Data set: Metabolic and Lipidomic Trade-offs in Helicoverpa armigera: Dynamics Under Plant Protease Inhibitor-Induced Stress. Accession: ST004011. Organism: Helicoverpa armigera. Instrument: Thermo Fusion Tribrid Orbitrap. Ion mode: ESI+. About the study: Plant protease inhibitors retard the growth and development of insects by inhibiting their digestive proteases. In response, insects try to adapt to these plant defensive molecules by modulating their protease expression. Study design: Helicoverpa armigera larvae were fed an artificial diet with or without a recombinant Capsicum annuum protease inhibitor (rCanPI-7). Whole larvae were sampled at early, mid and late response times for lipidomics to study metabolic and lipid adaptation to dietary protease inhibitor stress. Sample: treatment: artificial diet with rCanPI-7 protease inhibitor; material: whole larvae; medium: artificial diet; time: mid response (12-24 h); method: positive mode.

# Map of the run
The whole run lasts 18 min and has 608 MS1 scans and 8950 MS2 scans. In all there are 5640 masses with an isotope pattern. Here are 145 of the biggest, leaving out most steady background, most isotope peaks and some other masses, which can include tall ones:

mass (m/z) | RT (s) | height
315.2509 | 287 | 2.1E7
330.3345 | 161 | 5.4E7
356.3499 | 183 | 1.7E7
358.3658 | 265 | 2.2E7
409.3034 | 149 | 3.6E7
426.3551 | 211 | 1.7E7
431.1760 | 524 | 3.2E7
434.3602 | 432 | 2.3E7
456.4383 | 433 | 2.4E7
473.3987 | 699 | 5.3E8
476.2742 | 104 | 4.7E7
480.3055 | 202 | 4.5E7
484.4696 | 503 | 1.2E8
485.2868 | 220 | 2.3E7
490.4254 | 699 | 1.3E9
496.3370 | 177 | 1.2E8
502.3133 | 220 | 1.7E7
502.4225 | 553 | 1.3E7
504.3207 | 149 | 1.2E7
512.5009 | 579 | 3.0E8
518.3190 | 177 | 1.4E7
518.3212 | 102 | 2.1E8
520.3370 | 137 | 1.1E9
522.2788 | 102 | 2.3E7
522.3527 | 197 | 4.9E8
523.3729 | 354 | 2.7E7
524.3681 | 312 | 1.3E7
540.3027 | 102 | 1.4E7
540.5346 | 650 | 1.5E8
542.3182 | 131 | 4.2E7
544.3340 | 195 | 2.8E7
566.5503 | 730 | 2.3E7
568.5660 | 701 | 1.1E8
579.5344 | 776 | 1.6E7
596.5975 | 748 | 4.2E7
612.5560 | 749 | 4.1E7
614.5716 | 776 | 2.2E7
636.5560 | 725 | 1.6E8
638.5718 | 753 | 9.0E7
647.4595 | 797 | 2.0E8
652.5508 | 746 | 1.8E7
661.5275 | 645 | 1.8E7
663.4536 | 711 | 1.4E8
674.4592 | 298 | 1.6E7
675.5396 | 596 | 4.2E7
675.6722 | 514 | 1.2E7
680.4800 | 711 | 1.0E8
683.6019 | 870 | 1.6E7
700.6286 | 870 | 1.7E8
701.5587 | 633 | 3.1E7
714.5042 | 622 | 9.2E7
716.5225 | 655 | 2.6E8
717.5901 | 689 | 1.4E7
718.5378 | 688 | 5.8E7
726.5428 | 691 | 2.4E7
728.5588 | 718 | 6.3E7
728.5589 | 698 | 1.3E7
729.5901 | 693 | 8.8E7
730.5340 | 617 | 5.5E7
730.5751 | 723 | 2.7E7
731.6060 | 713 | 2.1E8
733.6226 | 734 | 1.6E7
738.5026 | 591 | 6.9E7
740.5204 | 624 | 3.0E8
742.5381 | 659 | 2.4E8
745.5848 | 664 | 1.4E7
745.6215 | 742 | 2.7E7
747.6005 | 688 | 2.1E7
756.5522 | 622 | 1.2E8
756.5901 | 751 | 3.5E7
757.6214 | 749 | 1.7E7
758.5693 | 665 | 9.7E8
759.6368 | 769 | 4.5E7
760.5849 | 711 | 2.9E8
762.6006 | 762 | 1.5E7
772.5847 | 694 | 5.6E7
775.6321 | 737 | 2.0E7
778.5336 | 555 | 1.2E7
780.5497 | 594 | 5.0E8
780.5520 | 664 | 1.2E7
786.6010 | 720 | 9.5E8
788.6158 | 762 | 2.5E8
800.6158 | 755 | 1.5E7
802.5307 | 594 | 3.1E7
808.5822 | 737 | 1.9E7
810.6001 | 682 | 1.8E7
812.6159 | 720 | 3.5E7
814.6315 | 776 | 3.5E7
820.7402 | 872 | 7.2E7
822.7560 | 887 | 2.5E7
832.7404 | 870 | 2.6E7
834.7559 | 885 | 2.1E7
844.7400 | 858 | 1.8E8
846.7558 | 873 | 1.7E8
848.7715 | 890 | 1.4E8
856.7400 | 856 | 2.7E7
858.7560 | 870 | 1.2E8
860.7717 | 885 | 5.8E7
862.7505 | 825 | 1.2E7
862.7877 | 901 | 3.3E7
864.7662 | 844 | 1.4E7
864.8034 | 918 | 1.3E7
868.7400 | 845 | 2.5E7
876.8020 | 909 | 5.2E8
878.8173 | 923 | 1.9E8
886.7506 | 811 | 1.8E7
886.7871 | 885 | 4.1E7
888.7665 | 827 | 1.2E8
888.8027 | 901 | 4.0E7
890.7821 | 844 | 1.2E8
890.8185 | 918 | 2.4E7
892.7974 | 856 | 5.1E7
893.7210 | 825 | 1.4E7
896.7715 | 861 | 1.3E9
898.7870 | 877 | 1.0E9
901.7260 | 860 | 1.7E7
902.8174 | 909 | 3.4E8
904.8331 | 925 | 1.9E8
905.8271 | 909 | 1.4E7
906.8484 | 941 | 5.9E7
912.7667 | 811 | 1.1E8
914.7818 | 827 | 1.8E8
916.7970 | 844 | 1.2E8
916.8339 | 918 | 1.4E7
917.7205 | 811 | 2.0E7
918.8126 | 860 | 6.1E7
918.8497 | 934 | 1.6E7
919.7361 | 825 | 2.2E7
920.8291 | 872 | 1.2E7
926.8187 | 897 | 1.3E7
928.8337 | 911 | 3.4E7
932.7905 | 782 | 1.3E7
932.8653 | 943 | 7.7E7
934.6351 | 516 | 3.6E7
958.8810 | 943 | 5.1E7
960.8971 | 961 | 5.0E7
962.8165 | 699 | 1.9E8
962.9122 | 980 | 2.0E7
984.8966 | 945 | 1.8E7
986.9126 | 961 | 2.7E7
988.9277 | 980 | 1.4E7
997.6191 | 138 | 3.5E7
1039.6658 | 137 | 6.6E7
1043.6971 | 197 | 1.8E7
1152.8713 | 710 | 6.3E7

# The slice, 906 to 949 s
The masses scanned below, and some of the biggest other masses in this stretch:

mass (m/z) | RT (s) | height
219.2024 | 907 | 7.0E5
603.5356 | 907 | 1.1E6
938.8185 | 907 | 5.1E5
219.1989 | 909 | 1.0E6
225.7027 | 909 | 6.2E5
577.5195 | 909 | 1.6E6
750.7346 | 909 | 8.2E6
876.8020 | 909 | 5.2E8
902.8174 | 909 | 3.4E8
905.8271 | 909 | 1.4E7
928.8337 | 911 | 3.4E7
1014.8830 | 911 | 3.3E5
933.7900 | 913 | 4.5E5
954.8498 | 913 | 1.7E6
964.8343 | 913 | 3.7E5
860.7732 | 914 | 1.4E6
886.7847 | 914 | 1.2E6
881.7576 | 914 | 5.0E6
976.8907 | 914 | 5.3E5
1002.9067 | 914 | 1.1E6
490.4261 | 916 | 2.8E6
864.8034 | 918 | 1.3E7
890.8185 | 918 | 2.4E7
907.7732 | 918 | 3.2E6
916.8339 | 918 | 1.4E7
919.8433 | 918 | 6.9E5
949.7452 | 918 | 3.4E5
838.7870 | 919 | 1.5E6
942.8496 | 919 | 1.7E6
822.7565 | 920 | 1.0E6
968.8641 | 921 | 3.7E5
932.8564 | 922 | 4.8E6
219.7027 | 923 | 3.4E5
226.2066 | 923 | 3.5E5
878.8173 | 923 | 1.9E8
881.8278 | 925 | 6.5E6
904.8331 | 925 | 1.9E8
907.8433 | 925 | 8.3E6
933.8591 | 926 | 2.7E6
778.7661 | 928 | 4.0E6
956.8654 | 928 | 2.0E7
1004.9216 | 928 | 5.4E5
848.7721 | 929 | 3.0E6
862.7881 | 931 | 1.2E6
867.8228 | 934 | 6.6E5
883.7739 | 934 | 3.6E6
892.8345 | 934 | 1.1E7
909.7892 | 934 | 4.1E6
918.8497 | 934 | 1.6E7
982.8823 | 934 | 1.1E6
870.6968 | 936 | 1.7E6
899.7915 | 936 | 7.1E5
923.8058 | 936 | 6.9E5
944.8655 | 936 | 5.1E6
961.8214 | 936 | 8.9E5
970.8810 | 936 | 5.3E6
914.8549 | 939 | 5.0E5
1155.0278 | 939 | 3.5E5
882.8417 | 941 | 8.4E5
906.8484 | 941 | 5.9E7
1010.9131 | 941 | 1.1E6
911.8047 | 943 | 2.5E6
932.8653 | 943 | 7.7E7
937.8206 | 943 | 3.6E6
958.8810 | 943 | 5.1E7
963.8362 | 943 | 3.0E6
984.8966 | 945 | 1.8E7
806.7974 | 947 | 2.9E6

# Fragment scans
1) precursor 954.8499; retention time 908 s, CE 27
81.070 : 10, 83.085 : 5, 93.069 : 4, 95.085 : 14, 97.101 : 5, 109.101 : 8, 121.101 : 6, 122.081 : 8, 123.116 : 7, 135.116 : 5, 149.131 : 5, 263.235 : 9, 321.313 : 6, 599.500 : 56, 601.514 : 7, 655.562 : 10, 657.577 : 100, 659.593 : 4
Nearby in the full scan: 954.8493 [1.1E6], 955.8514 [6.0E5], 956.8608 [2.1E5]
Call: Fragment formulas: 657.577 C43H77O4+, 599.500 C39H67O4+, 95.085 C7H11+, 81.070 C6H9+. C61H112NO6+; most likely C61H108O6 as [M+NH4]+. No structure assigned. Class: Glycerolipids.

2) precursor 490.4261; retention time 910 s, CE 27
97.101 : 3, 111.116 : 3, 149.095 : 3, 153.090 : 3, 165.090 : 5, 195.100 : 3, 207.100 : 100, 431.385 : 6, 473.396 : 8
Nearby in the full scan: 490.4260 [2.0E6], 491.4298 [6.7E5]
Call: Assigned ions: 473.396 C31H53O3+, 431.385 C29H51O2+, 207.100 C12H15O3+, 165.090 C10H13O2+. [M+NH4]+ of C31H52O3: alpha-TOCHOPHERYL ACETATE, CC(=O)Oc1c(C)c(C)c2c(c1C)CCC(C)(CCCC(C)CCCC(C)CCCC(C)C)O2, or an isomer much like it. Class: Prenol lipids.
Possible structures for C31H52O3 [M+NH4]+ (probability):
alpha-TOCHOPHERYL ACETATE, CC(=O)Oc1c(C)c(C)c2c(c1C)CCC(C)(CCCC(C)CCCC(C)CCCC(C)C)O2: 39%
CCCCCCCCCCCCCCCCC1(C)CCc2c(C)c(OC(C)=O)c(C)c(C)c2O1: 5%
CC(=O)Oc1c(C)c(C)c2c(c1C)CCC(C)(CCCCC(C)CCCC(C)CCC(C)C)O2: 4%
CCC(C)CCCC(C)CCCC(C)CCC1(C)CCc2c(C)c(OC(C)=O)c(C)c(C)c2O1: 3%
CCC(CCCC(C)CCCC(C)C)CCC1(C)CCc2c(C)c(OC(C)=O)c(C)c(C)c2O1: 3%
none of these: 46%

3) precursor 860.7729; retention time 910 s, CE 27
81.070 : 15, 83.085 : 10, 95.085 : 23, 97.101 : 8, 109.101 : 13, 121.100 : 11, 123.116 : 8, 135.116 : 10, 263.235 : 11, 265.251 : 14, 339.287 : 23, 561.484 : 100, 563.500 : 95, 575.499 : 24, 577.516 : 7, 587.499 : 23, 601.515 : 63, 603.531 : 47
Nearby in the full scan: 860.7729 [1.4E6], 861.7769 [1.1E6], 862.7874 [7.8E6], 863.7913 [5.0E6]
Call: Assigned product ions: 603.531 C39H71O4+, 601.515 C39H69O4+, 563.500 C36H67O4+, 561.484 C36H65O4+. C54H102NO6+; most likely C54H98O6 as [M+NH4]+. No structure assigned. Class: Glycerolipids.

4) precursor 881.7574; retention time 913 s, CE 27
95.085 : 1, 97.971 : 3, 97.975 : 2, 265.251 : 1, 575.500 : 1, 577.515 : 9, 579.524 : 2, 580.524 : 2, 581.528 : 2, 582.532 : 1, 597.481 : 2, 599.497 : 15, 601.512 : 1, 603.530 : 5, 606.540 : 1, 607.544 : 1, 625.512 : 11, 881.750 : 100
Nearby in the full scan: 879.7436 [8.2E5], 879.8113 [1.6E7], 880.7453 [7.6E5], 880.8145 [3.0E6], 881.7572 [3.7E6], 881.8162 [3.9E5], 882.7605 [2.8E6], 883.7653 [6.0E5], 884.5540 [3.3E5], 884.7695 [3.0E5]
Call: Assigned product ions: 625.512 C39H70NaO4+, 597.481 C37H66NaO4+. C55H102NaO6+; most likely C55H102O6 as [M+Na]+. No structure assigned. Class: Glycerolipids.

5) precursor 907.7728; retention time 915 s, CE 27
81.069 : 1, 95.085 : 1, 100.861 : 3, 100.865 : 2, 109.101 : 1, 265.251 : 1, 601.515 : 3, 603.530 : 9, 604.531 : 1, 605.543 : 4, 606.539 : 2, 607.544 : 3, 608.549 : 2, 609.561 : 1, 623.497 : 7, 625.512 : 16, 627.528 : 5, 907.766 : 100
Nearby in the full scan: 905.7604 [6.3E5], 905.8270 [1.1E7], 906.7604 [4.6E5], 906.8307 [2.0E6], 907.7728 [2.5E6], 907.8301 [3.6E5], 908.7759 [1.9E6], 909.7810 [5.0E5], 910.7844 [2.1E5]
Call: Peaks explained: 623.497 C39H68NaO4+, 109.101 C8H13+, 95.085 C7H11+, 81.069 C6H9+. C57H104NaO6+; most likely C57H104O6 as [M+Na]+. No structure assigned. Class: Glycerolipids.

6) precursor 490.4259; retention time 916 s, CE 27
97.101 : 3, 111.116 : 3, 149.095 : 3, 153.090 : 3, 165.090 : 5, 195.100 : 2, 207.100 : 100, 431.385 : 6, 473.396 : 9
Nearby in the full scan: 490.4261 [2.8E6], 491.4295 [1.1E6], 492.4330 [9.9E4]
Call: Assigned ions: 473.396 C31H53O3+, 431.385 C29H51O2+, 207.100 C12H15O3+, 165.090 C10H13O2+. [M+NH4]+ of C31H52O3: alpha-TOCHOPHERYL ACETATE, CC(=O)Oc1c(C)c(C)c2c(c1C)CCC(C)(CCCC(C)CCCC(C)CCCC(C)C)O2, or an isomer much like it.
Possible structures for C31H52O3 [M+NH4]+ (probability):
alpha-TOCHOPHERYL ACETATE, CC(=O)Oc1c(C)c(C)c2c(c1C)CCC(C)(CCCC(C)CCCC(C)CCCC(C)C)O2: 39%
CCCCCCCCCCCCCCCCC1(C)CCc2c(C)c(OC(C)=O)c(C)c(C)c2O1: 5%
CC(=O)Oc1c(C)c(C)c2c(c1C)CCC(C)(CCCCC(C)CCCC(C)CCC(C)C)O2: 4%
CCC(C)CCCC(C)CCCC(C)CCC1(C)CCc2c(C)c(OC(C)=O)c(C)c(C)c2O1: 3%
CCC(CCCC(C)CCCC(C)C)CCC1(C)CCc2c(C)c(OC(C)=O)c(C)c(C)c2O1: 3%
none of these: 46%

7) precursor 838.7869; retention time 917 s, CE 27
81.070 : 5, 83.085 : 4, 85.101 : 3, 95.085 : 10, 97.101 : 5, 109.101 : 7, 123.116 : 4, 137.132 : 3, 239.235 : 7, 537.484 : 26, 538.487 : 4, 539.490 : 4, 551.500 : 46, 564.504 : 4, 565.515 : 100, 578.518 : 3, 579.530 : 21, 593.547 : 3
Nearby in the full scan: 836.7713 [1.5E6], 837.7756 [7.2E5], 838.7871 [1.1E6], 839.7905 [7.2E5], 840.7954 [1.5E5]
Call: C52H104NO6+; most likely C52H100O6 as [M+NH4]+. No structure assigned.

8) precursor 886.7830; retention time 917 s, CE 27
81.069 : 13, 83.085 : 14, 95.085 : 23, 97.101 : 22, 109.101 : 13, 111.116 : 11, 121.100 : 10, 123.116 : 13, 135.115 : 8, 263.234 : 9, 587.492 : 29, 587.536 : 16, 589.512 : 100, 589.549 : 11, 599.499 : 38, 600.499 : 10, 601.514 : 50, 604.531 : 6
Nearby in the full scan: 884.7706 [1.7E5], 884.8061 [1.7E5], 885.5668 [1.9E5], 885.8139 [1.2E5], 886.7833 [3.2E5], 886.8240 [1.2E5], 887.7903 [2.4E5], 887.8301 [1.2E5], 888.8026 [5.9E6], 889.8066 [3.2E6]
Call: Assigned product ions: 601.514 C39H69O4+, 589.512 C38H69O4+. The ion is C56H104NO6+. Class: Glycerolipids.

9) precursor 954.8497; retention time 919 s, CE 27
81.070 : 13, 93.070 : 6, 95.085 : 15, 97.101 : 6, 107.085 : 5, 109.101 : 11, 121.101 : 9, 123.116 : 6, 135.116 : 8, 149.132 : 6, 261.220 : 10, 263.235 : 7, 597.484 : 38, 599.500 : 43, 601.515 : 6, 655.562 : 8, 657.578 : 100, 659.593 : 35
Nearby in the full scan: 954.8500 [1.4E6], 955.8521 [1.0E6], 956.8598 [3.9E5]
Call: Fragment formulas: 657.578 C43H77O4+, 599.500 C39H67O4+, 597.484 C39H65O4+. Best ion formula, uncertain: C61H112NO6+.

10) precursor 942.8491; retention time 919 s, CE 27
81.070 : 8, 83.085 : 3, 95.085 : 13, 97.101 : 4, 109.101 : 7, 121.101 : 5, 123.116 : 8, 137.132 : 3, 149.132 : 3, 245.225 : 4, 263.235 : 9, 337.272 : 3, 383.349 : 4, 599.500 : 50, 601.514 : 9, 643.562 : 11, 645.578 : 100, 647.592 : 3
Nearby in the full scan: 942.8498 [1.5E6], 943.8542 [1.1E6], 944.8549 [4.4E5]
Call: Assigned product ions: 645.578 C42H77O4+, 643.562 C42H75O4+, 601.514 C39H69O4+, 599.500 C39H67O4+, 263.235 C18H31O+, 95.085 C7H11+. Best ion formula, uncertain: C60H112NO6+.

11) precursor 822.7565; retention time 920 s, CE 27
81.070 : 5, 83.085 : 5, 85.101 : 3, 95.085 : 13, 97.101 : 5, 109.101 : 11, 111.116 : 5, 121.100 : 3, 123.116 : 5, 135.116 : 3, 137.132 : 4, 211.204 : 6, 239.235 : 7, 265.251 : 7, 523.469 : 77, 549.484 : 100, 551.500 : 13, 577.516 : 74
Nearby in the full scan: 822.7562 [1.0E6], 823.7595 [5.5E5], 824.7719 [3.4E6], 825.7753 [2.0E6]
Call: Peaks explained: 577.516 C37H69O4+, 551.500 C35H67O4+, 549.484 C35H65O4+, 523.469 C33H63O4+, 109.101 C8H13+, 95.085 C7H11+. C51H100NO6+; most likely C51H96O6 as [M+NH4]+. No structure assigned.

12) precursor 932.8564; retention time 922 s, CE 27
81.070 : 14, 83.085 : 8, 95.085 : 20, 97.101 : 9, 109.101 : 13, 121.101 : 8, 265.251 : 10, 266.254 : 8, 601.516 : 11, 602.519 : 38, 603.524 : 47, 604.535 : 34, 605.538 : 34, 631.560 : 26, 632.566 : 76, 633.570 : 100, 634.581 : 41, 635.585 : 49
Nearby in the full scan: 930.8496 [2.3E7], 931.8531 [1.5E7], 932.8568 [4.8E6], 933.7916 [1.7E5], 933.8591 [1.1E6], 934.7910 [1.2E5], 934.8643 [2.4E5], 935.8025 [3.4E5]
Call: The ion is C59H114NO6+. Class: Glycerolipids. This scan alone may not settle the call.

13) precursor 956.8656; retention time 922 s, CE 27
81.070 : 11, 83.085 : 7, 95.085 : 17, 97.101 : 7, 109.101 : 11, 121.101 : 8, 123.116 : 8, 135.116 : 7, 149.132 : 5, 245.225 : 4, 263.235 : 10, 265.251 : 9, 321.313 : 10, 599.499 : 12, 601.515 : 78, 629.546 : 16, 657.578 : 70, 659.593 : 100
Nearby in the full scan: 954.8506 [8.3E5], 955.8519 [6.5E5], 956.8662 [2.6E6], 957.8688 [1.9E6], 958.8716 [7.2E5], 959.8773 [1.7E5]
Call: Fragment formulas: 659.593 C43H79O4+, 657.578 C43H77O4+, 629.546 C41H73O4+, 601.515 C39H69O4+, 599.499 C39H67O4+, 95.085 C7H11+. C61H114NO6+; most likely C61H110O6 as [M+NH4]+. No structure assigned. Class: Glycerolipids.

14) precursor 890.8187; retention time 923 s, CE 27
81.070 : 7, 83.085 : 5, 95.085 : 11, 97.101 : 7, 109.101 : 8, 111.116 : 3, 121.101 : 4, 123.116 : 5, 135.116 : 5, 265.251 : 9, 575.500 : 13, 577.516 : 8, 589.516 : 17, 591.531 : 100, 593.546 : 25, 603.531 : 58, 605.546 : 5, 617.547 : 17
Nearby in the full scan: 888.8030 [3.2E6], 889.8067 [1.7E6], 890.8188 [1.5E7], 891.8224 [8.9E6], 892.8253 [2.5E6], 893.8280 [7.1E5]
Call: C56H108NO6+; most likely C56H104O6 as [M+NH4]+. No structure assigned. Class: Glycerolipids. This scan alone may not settle the call.

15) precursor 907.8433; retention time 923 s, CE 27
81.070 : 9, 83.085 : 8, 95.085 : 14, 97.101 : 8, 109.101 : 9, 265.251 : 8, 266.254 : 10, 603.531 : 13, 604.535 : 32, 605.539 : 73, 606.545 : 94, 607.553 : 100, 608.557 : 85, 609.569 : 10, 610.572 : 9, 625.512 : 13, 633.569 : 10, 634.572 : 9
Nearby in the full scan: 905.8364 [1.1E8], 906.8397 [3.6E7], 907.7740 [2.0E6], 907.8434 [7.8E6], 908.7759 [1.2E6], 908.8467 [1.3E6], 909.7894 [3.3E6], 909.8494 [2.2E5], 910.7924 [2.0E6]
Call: The ion is C56H111N2O6+. This ion alone may not settle the call.

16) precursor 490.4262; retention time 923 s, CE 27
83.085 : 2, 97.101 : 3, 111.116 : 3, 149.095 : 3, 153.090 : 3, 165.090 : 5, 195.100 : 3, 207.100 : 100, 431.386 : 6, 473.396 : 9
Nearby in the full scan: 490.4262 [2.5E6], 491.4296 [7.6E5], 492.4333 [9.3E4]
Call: [M+NH4]+ of C31H52O3: alpha-TOCHOPHERYL ACETATE, CC(=O)Oc1c(C)c(C)c2c(c1C)CCC(C)(CCCC(C)CCCC(C)CCCC(C)C)O2, or an isomer much like it. Class: Prenol lipids.
Possible structures for C31H52O3 [M+NH4]+ (probability):
alpha-TOCHOPHERYL ACETATE, CC(=O)Oc1c(C)c(C)c2c(c1C)CCC(C)(CCCC(C)CCCC(C)CCCC(C)C)O2: 39%
CCCCCCCCCCCCCCCCC1(C)CCc2c(C)c(OC(C)=O)c(C)c(C)c2O1: 5%
CC(=O)Oc1c(C)c(C)c2c(c1C)CCC(C)(CCCCC(C)CCCC(C)CCC(C)C)O2: 4%
CCC(C)CCCC(C)CCCC(C)CCC1(C)CCc2c(C)c(OC(C)=O)c(C)c(C)c2O1: 3%
CCC(CCCC(C)CCCC(C)C)CCC1(C)CCc2c(C)c(OC(C)=O)c(C)c(C)c2O1: 3%
none of these: 46%

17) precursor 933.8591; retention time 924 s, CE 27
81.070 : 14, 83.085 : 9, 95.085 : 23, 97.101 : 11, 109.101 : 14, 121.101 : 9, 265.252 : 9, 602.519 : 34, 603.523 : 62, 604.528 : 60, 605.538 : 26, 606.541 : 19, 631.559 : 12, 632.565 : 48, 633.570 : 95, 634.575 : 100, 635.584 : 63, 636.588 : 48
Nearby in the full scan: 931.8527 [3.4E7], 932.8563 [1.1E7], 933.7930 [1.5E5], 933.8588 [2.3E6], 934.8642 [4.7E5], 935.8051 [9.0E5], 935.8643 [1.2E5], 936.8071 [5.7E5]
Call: The ion is C58H113N2O6+. This ion alone may not settle the call.

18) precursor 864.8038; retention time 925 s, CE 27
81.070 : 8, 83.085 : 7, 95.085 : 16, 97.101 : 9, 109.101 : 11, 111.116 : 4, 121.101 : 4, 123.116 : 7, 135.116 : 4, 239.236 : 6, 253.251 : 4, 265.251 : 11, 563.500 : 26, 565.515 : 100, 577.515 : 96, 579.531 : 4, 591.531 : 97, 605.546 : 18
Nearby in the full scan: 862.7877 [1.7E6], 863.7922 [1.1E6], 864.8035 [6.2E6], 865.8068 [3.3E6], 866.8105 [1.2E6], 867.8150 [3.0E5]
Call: Fragments: 591.531 C38H71O4+, 577.515 C37H69O4+, 565.515 C36H69O4+, 563.500 C36H67O4+. C54H106NO6+; most likely C54H102O6 as [M+NH4]+. No structure assigned. Class: Glycerolipids.

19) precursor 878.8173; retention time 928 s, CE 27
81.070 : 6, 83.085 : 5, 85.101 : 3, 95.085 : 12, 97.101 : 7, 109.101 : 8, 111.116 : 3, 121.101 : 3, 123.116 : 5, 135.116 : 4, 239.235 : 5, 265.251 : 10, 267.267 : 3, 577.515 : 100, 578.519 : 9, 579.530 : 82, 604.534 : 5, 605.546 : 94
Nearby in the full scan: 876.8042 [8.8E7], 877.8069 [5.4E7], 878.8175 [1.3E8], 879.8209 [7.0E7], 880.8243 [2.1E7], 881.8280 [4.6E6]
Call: Peaks explained: 605.546 C39H73O4+, 579.530 C37H71O4+, 577.515 C37H69O4+. C55H108NO6+; most likely C55H104O6 as [M+NH4]+. No structure assigned. Class: Glycerolipids.

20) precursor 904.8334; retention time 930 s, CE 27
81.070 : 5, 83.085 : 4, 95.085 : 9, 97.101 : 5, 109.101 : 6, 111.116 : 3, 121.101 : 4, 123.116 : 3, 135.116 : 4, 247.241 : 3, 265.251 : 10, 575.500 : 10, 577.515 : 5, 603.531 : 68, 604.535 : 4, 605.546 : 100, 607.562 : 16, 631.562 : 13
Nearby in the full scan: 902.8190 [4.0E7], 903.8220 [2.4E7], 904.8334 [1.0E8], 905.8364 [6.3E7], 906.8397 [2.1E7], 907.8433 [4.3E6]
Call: Peaks explained: 605.546 C39H73O4+, 603.531 C39H71O4+. C57H110NO6+; most likely C57H106O6 as [M+NH4]+. No structure assigned.

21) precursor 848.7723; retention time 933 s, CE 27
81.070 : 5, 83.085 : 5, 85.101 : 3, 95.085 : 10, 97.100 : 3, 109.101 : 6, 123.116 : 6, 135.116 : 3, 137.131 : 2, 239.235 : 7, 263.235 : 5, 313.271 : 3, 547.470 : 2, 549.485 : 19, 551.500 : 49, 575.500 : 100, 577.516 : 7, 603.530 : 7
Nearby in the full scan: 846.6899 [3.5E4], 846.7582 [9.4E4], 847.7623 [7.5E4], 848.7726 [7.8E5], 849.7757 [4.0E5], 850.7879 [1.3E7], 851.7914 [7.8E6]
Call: Fragment formulas: 575.500 C37H67O4+, 551.500 C35H67O4+, 549.485 C35H65O4+, 95.085 C7H11+. C53H102NO6+; most likely C53H98O6 as [M+NH4]+. No structure assigned.

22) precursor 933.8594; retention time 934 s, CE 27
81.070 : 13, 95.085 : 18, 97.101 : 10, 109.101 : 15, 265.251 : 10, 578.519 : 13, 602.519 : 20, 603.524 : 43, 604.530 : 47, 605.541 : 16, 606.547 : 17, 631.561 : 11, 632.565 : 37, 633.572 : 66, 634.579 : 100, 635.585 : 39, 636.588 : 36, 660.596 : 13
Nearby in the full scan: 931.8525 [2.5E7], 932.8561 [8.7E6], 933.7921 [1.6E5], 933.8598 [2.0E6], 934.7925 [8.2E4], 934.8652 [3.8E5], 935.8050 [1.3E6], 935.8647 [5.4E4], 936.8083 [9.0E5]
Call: The ion is C58H113N2O6+. This ion alone may not settle the call.

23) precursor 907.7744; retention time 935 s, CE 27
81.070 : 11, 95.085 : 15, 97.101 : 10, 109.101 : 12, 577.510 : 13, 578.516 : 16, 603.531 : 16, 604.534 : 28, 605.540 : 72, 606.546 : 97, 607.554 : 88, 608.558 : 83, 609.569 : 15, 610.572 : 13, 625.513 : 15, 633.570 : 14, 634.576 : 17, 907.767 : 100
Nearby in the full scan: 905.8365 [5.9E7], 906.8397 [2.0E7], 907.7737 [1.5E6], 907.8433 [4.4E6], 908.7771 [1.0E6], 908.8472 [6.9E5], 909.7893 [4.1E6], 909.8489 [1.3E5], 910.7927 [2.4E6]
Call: Assigned ions: 607.554 C37H76NaO4+, 605.540 C37H74NaO4+, 95.085 C7H11+. C57H104NaO6+; most likely C57H104O6 as [M+Na]+. No structure assigned. Class: Glycerolipids.

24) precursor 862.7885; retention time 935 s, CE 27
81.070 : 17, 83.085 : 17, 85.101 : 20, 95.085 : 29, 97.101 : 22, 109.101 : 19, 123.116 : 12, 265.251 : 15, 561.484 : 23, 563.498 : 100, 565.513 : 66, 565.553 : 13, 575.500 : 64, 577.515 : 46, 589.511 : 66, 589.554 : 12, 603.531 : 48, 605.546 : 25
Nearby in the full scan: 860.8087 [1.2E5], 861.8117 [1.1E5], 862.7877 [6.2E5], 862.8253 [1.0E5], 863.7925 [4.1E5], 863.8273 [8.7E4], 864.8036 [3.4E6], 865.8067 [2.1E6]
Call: Peaks explained: 589.511 C38H69O4+, 563.498 C36H67O4+. C54H104NO6+; most likely C54H100O6 as [M+NH4]+. No structure assigned.

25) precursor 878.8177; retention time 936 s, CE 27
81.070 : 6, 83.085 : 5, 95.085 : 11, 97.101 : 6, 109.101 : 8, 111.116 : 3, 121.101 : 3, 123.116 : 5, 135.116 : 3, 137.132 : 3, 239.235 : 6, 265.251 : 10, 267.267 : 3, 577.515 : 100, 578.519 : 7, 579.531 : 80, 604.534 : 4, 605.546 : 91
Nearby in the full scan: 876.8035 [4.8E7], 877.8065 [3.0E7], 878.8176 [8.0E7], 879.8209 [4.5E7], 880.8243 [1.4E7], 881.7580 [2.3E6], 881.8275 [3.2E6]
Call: Fragments: 605.546 C39H73O4+, 579.531 C37H71O4+, 577.515 C37H69O4+, 95.085 C7H11+. C55H108NO6+; most likely C55H104O6 as [M+NH4]+. No structure assigned. Class: Glycerolipids.

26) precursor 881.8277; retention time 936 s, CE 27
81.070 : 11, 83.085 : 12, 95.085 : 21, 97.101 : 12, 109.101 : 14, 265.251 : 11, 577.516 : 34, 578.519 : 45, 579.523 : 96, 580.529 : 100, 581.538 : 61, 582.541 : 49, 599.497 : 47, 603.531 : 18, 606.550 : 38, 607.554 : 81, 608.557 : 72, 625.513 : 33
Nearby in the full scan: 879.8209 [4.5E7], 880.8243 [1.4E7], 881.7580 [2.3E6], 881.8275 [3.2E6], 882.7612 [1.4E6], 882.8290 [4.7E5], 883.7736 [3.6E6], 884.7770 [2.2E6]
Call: The ion is C54H109N2O6+. This ion alone may not settle the call.

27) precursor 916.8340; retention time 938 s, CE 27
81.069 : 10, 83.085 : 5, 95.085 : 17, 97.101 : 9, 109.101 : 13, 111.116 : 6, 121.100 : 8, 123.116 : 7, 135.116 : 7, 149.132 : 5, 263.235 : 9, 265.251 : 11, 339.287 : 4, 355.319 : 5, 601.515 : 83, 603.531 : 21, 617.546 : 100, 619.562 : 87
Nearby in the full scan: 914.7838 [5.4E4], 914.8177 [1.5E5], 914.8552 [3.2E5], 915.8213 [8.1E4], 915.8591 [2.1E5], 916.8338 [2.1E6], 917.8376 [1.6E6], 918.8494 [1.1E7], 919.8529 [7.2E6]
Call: Best ion formula, uncertain: C58H110NO6+.

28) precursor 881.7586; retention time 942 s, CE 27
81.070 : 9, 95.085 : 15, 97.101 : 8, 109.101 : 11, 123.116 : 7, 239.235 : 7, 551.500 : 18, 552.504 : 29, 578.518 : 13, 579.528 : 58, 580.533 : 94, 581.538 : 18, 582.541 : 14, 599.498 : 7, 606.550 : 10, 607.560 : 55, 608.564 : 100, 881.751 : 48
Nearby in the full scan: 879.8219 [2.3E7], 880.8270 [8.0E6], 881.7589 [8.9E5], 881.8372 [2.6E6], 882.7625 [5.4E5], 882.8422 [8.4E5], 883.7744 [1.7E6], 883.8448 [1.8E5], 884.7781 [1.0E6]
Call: C55H102NaO6+; most likely C55H102O6 as [M+Na]+. No structure assigned. Class: Glycerolipids. This scan alone may not settle the call. The spectrum may be mixed.

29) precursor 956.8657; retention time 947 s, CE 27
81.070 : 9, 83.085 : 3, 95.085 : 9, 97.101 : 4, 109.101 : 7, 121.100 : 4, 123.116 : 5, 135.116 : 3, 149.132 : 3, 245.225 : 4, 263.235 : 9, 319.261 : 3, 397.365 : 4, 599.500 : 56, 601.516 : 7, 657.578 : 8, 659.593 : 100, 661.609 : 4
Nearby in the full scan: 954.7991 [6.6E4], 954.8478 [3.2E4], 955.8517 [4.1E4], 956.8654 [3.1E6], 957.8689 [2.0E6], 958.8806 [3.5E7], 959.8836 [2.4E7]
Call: Fragment formulas: 659.593 C43H79O4+, 599.500 C39H67O4+, 95.085 C7H11+. C61H114NO6+; most likely C61H110O6 as [M+NH4]+. No structure assigned. Class: Glycerolipids.

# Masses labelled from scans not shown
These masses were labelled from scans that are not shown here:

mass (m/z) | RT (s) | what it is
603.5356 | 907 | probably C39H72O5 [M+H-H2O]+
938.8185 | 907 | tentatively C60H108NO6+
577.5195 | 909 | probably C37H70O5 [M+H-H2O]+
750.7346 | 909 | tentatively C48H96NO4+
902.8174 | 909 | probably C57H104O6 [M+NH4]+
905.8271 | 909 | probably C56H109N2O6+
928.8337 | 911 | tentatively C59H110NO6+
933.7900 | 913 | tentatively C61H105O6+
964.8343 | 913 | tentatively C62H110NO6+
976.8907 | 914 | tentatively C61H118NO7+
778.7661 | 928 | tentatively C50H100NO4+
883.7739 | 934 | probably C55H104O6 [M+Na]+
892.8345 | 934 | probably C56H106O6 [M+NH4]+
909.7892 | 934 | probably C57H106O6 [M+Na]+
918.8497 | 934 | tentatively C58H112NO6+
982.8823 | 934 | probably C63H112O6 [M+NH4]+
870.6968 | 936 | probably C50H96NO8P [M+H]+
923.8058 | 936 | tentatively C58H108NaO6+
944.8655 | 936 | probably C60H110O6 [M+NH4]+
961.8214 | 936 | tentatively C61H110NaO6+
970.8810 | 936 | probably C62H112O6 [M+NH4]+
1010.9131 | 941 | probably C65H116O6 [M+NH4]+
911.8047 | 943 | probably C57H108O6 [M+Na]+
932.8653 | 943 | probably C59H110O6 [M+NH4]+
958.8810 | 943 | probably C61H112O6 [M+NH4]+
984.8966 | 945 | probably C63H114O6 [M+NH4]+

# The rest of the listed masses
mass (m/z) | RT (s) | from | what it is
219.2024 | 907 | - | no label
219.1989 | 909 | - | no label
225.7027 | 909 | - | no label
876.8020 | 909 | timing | probably [M+NH4]+ of the molecule that gives 881.7576 (C55H102O6)
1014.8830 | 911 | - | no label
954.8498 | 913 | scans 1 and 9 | probably C61H108O6 [M+NH4]+
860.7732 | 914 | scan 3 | probably C54H98O6 [M+NH4]+
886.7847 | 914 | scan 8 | C56H104NO6+
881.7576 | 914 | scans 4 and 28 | probably C55H102O6 [M+Na]+
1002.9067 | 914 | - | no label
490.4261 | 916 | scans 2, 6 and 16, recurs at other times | alpha-TOCHOPHERYL ACETATE or an isomer, C31H52O3 [M+NH4]+ (perhaps background, or a peak's tail)
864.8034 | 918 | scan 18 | probably C54H102O6 [M+NH4]+
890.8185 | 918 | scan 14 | probably C56H104O6 [M+NH4]+
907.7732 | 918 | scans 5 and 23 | probably C57H104O6 [M+Na]+
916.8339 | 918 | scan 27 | tentatively C58H110NO6+
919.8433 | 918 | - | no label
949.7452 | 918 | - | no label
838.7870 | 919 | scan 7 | probably C52H100O6 [M+NH4]+
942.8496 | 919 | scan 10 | tentatively C60H112NO6+
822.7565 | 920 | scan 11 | probably C51H96O6 [M+NH4]+
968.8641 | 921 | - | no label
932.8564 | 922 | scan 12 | probably C59H114NO6+
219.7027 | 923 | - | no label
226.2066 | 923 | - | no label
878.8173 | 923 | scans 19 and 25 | probably C55H104O6 [M+NH4]+
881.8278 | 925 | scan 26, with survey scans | probably an isotope peak of 878.8173, and not the ion that its scan alone suggests
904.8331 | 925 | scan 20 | probably C57H106O6 [M+NH4]+
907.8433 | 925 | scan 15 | probably C56H111N2O6+
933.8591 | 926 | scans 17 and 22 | probably C58H113N2O6+
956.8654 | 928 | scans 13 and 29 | probably C61H110O6 [M+NH4]+
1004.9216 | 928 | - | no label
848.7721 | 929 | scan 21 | probably C53H98O6 [M+NH4]+
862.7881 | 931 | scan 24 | probably C54H100O6 [M+NH4]+
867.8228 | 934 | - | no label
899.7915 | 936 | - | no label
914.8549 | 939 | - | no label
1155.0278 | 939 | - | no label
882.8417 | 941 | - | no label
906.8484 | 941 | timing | probably [M+NH4]+ of the molecule that gives 911.8047 (C57H108O6)
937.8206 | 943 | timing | probably [M+Na]+ of the molecule that gives 932.8653 (C59H110O6)
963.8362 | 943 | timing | probably [M+Na]+ of the molecule that gives 958.8810 (C61H112O6)
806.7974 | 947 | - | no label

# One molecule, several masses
- At 914 s, 2 masses probably come from one molecule, C55H102O6: 881.7576 [M+Na]+ and 876.8020 [M+NH4]+.
- At 943 s, 2 masses probably come from one molecule, C59H110O6: 932.8653 [M+NH4]+ and 937.8206 [M+Na]+.
- At 943 s, 2 masses probably come from one molecule, C61H112O6: 958.8810 [M+NH4]+ and 963.8362 [M+Na]+.
- At 943 s, 2 masses probably come from one molecule, C57H108O6: 911.8047 [M+Na]+ and 906.8484 [M+NH4]+.